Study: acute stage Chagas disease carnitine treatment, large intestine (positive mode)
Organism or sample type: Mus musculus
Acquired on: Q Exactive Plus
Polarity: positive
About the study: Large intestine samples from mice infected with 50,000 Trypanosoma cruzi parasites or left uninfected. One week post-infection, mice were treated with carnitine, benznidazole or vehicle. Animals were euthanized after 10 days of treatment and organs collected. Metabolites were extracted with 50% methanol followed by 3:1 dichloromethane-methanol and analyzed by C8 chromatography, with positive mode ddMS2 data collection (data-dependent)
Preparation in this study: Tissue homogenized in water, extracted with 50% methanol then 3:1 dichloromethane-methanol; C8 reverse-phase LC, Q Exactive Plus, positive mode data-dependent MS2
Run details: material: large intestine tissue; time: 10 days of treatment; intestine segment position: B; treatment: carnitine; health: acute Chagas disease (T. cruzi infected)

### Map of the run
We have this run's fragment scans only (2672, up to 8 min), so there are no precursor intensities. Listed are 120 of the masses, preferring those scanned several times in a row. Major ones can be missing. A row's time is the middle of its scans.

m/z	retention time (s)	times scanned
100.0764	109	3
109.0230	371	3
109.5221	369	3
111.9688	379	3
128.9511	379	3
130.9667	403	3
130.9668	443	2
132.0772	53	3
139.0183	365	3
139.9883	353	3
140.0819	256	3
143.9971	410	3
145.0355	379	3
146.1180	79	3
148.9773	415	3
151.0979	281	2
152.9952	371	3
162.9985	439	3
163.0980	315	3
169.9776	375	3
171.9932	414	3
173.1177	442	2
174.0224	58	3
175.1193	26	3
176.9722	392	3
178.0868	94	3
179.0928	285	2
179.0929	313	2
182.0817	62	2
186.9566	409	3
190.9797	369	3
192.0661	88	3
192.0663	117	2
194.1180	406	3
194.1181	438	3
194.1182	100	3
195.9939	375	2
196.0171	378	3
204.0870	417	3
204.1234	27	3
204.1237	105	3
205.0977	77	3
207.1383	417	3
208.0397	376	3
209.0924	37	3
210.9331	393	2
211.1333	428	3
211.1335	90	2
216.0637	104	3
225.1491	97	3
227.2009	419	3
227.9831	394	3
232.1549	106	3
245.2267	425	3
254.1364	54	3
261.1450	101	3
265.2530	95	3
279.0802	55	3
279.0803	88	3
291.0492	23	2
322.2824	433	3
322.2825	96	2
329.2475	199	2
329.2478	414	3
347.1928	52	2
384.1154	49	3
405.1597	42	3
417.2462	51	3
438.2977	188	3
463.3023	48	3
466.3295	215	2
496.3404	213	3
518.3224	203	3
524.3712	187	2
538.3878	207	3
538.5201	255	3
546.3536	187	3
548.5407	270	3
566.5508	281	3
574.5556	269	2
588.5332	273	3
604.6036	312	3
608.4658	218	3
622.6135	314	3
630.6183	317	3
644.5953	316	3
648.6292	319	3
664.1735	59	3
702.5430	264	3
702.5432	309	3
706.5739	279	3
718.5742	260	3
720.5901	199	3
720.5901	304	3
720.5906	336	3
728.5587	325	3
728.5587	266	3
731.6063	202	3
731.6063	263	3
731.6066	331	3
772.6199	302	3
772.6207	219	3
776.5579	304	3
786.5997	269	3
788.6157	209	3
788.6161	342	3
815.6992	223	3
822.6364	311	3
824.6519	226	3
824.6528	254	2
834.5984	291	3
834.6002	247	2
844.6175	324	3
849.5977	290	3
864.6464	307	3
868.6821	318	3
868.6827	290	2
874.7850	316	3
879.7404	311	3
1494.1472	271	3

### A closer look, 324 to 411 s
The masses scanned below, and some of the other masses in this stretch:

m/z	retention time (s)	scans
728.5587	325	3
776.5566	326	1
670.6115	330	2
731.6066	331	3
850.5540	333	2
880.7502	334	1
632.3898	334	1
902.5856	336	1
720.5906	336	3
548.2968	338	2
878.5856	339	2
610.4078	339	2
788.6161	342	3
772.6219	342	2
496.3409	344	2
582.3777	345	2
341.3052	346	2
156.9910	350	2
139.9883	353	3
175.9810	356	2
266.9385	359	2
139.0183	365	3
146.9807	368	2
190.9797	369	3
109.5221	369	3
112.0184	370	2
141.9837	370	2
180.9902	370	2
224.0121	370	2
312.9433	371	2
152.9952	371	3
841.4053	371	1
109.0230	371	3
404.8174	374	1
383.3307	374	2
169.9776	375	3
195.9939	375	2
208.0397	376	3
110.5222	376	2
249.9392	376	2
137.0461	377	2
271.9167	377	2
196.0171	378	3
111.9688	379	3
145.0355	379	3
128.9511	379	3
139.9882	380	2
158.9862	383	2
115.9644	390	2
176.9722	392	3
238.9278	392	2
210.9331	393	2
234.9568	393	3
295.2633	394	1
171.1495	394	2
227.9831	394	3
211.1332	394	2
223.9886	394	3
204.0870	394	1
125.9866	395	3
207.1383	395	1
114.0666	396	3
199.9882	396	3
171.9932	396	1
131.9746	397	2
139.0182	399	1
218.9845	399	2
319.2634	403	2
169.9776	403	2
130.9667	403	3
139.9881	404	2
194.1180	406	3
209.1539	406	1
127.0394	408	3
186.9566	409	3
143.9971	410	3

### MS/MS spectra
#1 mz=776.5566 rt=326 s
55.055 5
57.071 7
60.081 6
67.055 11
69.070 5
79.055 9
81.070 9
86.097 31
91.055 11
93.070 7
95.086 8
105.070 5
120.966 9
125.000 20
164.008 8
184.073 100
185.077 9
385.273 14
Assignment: Ion formula probably C45H79NO7P+. A better scan would help confirm this.
Annotated peaks: 184.073: C5H15NO4P+; 125.000: C2H6O4P+; 105.070: C8H9+; 95.086: C7H11+; 93.070: C7H9+; 91.055: C7H7+; 86.097: C5H12N+; 81.070: C6H9+; 79.055: C6H7+; 69.070: C5H9+; 67.055: C5H7+; 60.081: C3H10N+; 57.071: C4H9+; 55.055: C4H7+

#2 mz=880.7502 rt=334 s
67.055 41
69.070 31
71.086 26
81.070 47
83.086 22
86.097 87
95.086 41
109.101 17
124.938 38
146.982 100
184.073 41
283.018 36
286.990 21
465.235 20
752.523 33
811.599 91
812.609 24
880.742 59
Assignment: Low-mass fragments fit 109.101 C8H13+, 95.086 C7H11+, 86.097 C5H12N+, 83.086 C6H11+, 81.070 C6H9+, 71.086 C5H11+, 69.070 C5H9+, 67.055 C5H7+. Formula: undetermined. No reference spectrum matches.

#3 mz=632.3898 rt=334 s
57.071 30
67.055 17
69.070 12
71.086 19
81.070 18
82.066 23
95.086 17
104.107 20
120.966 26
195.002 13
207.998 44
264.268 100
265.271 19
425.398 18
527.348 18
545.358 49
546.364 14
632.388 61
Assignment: Low-mass fragments fit 104.107 C5H14NO+, 95.086 C7H11+, 82.066 C5H8N+, 81.070 C6H9+, 71.086 C5H11+, 69.070 C5H9+, 67.055 C5H7+, 57.071 C4H9+. Often a marker: 104.107 (choline); isomers are possible. Tentative formulas, best first: C34H54N3O8+ 0.47. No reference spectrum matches.

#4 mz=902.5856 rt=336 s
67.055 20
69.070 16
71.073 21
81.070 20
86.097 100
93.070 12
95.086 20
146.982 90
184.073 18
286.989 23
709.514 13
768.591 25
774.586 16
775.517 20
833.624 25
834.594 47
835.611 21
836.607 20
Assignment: Ion formula probably C49H86NNaO10P+. This ion alone may not settle the call.
Annotated peaks: 835.611: C48H86NO8P+•; 146.982: C2H5NaO4P+; 95.086: C7H11+; 93.070: C7H9+; 86.097: C5H12N+; 81.070: C6H9+; 69.070: C5H9+; 67.055: C5H7+

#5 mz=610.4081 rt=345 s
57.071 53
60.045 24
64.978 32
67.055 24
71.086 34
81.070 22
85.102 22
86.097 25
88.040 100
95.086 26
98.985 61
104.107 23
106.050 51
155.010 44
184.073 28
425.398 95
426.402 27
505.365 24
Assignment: Lipid LPS 24:0 (C30H60NO9P, [M+H]+); chains and positions are not fixed.
Annotated peaks: 505.365: C27H54O6P+; 425.398: C27H53O3+; 184.073: C5H15NO4P+; 155.010: C3H8O5P+; 106.050: C3H8NO3+; 104.107: C5H14NO+; 98.985: H4O4P+; 95.086: C7H11+; 88.040: C3H6NO2+; 86.097: C5H12N+; 85.102: C6H13+; 81.070: C6H9+; 71.086: C5H11+; 67.055: C5H7+; 60.045: C2H6NO+; 57.071: C4H9+

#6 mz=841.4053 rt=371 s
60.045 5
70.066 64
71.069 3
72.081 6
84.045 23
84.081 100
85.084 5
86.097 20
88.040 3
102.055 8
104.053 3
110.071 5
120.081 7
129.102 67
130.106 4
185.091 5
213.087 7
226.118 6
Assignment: Low-mass fragments fit 120.081 C8H10N+, 102.055 C4H8NO2+, 86.097 C5H12N+, 84.081 C5H10N+, 84.045 C4H6NO+, 72.081 C4H10N+, 70.066 C4H8N+, 60.045 C2H6NO+. Often a marker: 84.081 (lysine or pipecolate immonium), 84.045 (glutamate or glutamine fragment), 70.066 (proline immonium); isomers are possible. Formula: undetermined. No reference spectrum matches.

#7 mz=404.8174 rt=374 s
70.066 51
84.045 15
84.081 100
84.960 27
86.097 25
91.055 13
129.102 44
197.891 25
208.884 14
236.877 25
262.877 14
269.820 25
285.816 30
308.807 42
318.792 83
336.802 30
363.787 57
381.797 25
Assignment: Reads as inorganic or metal-containing ion.

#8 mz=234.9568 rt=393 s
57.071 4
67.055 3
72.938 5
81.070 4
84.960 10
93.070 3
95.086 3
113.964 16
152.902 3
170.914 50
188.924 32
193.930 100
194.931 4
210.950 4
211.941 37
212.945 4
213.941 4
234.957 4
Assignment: Reads as inorganic or metal-containing ion.

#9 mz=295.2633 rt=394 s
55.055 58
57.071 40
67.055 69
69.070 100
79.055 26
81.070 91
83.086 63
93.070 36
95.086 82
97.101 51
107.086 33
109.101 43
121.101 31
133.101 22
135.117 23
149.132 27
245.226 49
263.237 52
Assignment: A weak lead: FA 18:1;O methyl ester, C19H36O3, [M+H-H2O]+.
Annotated peaks: 263.237: C18H31O+ (loss of CH4O); 245.226: C18H29+; 149.132: C11H17+; 135.117: C10H15+; 133.101: C10H13+; 121.101: C9H13+; 109.101: C8H13+; 107.086: C8H11+; 97.101: C7H13+; 95.086: C7H11+; 93.070: C7H9+; 83.086: C6H11+; 81.070: C6H9+; 79.055: C6H7+; 69.070: C5H9+; 67.055: C5H7+; 57.071: C4H9+; 55.055: C4H7+

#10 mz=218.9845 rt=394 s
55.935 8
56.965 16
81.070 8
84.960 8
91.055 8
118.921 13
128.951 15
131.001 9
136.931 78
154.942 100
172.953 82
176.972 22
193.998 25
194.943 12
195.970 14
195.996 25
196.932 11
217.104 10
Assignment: Reads as inorganic or metal-containing ion. A better scan would help confirm this.

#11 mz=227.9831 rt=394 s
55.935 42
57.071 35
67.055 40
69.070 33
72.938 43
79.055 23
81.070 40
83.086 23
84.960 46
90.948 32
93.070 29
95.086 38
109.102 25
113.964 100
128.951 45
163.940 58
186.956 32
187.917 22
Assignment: Reads as inorganic or metal-containing ion.

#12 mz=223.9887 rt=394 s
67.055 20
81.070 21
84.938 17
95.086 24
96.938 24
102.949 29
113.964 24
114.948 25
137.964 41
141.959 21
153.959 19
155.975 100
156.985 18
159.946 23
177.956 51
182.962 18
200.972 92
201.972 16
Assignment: Reads as inorganic or metal-containing ion.

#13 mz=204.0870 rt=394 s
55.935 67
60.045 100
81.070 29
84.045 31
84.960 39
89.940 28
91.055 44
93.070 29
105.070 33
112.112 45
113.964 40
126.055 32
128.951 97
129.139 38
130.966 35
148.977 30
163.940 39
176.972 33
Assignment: Composition C8H14NO5+; not identified further. A better scan would help confirm this. Much of the strong signal is not assigned to this ion.

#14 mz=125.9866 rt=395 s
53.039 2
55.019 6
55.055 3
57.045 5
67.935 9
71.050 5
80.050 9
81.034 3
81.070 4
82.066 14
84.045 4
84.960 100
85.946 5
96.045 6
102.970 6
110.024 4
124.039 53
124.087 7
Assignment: Formula: undetermined. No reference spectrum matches.

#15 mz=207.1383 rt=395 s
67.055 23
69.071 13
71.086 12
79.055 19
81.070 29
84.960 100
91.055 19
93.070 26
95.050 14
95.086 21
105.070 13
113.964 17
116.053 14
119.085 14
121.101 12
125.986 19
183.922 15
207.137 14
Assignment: Composition C13H19O2+; not identified further.
Annotated peaks: 207.137: C13H19O2+ (precursor); 121.101: C9H13+ (loss of C4H6O2); 119.085: C9H11+ (loss of C4H8O2); 105.070: C8H9+; 95.086: C7H11+; 95.050: C6H7O+; 93.070: C7H9+; 91.055: C7H7+; 81.070: C6H9+; 79.055: C6H7+; 71.086: C5H11+; 69.071: C5H9+; 67.055: C5H7+

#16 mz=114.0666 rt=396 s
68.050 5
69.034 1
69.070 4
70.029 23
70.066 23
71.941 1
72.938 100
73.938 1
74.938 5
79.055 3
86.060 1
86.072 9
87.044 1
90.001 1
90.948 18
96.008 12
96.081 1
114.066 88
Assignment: Ion formula probably C4H8N3O+.

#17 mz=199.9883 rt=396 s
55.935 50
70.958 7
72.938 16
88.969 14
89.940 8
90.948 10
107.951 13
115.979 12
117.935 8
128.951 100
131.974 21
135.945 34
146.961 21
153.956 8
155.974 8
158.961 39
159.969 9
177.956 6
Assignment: Reads as inorganic or metal-containing ion.

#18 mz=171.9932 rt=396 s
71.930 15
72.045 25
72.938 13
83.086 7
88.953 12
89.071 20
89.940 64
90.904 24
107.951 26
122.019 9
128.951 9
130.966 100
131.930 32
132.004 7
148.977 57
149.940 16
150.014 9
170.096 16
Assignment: Reads as inorganic or metal-containing ion.

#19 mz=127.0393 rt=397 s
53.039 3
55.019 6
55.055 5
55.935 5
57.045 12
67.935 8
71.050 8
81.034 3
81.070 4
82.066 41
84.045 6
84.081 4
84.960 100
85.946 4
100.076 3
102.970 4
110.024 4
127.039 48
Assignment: Composition C6H7O3+; not identified further. This ion alone may not settle the call. Much of the strong signal is not assigned to this ion.

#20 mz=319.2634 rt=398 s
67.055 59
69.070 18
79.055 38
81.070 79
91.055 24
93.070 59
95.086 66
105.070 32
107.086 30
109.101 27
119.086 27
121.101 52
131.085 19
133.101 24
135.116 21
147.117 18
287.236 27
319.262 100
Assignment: A weak lead: FA 20:3;O methyl ester, C21H36O3, [M+H-H2O]+.
Annotated peaks: 319.262: C21H35O2+ (precursor); 287.236: C20H31O+ (loss of CH4O); 147.117: C11H15+; 135.116: C10H15+; 133.101: C10H13+; 131.085: C10H11+; 121.101: C9H13+; 119.086: C9H11+; 109.101: C8H13+; 107.086: C8H11+; 105.070: C8H9+; 95.086: C7H11+; 93.070: C7H9+; 91.055: C7H7+; 81.070: C6H9+; 79.055: C6H7+; 69.070: C5H9+; 67.055: C5H7+

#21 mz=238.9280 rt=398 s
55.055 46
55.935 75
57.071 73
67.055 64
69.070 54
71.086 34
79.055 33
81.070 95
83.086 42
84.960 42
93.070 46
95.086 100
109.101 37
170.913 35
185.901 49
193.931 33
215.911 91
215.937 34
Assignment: Reads as inorganic or metal-containing ion. A better scan would help confirm this.

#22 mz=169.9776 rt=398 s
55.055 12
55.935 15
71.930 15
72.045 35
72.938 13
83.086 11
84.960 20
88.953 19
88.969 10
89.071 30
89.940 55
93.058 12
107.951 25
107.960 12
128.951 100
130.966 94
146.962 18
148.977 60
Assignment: Reads as inorganic or metal-containing ion.

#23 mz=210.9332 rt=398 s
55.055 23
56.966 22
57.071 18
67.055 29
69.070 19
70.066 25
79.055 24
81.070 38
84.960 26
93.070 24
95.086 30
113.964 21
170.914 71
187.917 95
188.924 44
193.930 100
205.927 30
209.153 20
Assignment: Reads as inorganic or metal-containing ion. A better scan would help confirm this.

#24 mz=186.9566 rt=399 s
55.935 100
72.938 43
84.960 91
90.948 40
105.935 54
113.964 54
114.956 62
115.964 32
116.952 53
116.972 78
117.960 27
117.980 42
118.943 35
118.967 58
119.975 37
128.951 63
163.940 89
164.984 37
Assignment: Reads as inorganic or metal-containing ion.

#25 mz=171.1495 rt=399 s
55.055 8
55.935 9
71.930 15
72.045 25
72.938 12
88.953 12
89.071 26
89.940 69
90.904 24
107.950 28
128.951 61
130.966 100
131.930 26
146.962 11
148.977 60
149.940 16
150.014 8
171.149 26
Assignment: Ion formula probably C9H19N2O+. This spectrum alone may not be enough to confirm it. Much of the strong signal is not assigned to this ion.

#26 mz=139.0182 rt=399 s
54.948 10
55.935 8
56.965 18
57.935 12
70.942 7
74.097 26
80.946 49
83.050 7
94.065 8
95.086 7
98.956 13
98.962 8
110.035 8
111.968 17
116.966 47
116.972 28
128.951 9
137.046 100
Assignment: Reads as inorganic or metal-containing ion.

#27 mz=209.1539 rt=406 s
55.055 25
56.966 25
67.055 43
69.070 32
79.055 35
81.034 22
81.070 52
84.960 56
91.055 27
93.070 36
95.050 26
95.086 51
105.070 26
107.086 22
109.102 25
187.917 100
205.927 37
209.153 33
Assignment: Low-mass fragments fit 109.102 C8H13+, 107.086 C8H11+, 105.070 C8H9+, 95.086 C7H11+, 95.050 C6H7O+, 93.070 C7H9+, 91.055 C7H7+, 81.070 C6H9+, 81.034 C5H5O+, 79.055 C6H7+, 69.070 C5H9+, 67.055 C5H7+, 55.055 C4H7+. Often a marker: 91.055 (benzyl or tropylium); isomers are possible. Formula: undetermined. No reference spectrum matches.

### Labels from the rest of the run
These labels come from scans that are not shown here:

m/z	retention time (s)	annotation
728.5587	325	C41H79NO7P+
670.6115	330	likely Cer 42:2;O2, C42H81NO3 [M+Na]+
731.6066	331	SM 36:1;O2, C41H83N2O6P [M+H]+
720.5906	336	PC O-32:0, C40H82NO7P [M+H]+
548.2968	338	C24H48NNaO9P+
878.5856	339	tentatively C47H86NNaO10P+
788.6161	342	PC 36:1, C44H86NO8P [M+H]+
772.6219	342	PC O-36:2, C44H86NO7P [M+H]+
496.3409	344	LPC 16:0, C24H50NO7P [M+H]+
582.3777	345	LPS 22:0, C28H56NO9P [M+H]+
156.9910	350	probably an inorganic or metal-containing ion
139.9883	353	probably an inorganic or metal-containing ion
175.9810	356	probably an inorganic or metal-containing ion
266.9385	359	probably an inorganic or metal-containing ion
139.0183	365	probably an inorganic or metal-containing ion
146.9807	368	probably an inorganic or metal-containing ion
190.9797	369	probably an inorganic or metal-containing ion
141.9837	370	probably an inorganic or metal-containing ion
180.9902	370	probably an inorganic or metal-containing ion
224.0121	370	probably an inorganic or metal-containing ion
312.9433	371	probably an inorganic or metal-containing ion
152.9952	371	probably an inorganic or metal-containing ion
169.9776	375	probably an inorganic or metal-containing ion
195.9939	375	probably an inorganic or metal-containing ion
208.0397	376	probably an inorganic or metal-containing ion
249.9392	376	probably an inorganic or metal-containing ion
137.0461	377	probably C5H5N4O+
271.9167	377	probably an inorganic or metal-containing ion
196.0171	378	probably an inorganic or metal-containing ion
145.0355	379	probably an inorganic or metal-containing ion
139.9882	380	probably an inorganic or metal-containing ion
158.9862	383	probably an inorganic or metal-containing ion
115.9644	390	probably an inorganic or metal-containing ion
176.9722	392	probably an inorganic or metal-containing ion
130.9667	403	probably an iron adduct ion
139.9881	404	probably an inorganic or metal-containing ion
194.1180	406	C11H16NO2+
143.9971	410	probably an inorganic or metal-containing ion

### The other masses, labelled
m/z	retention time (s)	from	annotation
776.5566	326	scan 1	tentatively C45H79NO7P+
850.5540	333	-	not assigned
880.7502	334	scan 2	not assigned
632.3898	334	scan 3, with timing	probably [M+Na]+ of the molecule that gives 610.4078 (LPS 24:0)
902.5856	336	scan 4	tentatively C49H86NNaO10P+
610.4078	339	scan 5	LPS 24:0, C30H60NO9P [M+H]+
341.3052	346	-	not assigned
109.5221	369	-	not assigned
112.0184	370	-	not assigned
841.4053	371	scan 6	not assigned
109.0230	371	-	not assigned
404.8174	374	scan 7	probably an inorganic or metal-containing ion
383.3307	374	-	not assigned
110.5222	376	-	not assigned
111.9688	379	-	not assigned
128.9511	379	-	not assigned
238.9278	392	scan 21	probably an inorganic or metal-containing ion
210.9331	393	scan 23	probably an inorganic or metal-containing ion
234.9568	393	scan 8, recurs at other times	probably an inorganic or metal-containing ion (perhaps background, or a peak's tail)
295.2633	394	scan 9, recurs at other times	tentatively FA 18:1;O methyl ester, C19H36O3 [M+H-H2O]+ (perhaps background, or a peak's tail)
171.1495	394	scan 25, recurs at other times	tentatively C9H19N2O+ (the spectrum may be mixed) (perhaps background, or a peak's tail)
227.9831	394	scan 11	probably an inorganic or metal-containing ion
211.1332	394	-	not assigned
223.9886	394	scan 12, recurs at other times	probably an inorganic or metal-containing ion (perhaps background, or a peak's tail)
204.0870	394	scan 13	probably C8H14NO5+ (the spectrum may be mixed)
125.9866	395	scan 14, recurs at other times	not assigned (perhaps background, or a peak's tail)
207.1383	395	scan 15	C13H19O2+
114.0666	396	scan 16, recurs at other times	tentatively C4H8N3O+ (perhaps background, or a peak's tail)
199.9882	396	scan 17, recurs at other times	probably an inorganic or metal-containing ion (perhaps background, or a peak's tail)
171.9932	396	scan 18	probably an inorganic or metal-containing ion
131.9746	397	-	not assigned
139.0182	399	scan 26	probably an inorganic or metal-containing ion
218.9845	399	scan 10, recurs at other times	probably an inorganic or metal-containing ion (perhaps background, or a peak's tail)
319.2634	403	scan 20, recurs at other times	tentatively FA 20:3;O methyl ester, C21H36O3 [M+H-H2O]+ (perhaps background, or a peak's tail)
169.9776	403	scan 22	probably an inorganic or metal-containing ion
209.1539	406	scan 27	not assigned
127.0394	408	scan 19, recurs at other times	probably C6H7O3+ (the spectrum may be mixed) (perhaps background, or a peak's tail)
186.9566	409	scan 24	probably an inorganic or metal-containing ion

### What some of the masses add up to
- At 339 s, 2 masses probably come from one molecule, LPS 24:0 (C30H60NO9P): 610.4078 [M+H]+ and 632.3898 [M+Na]+.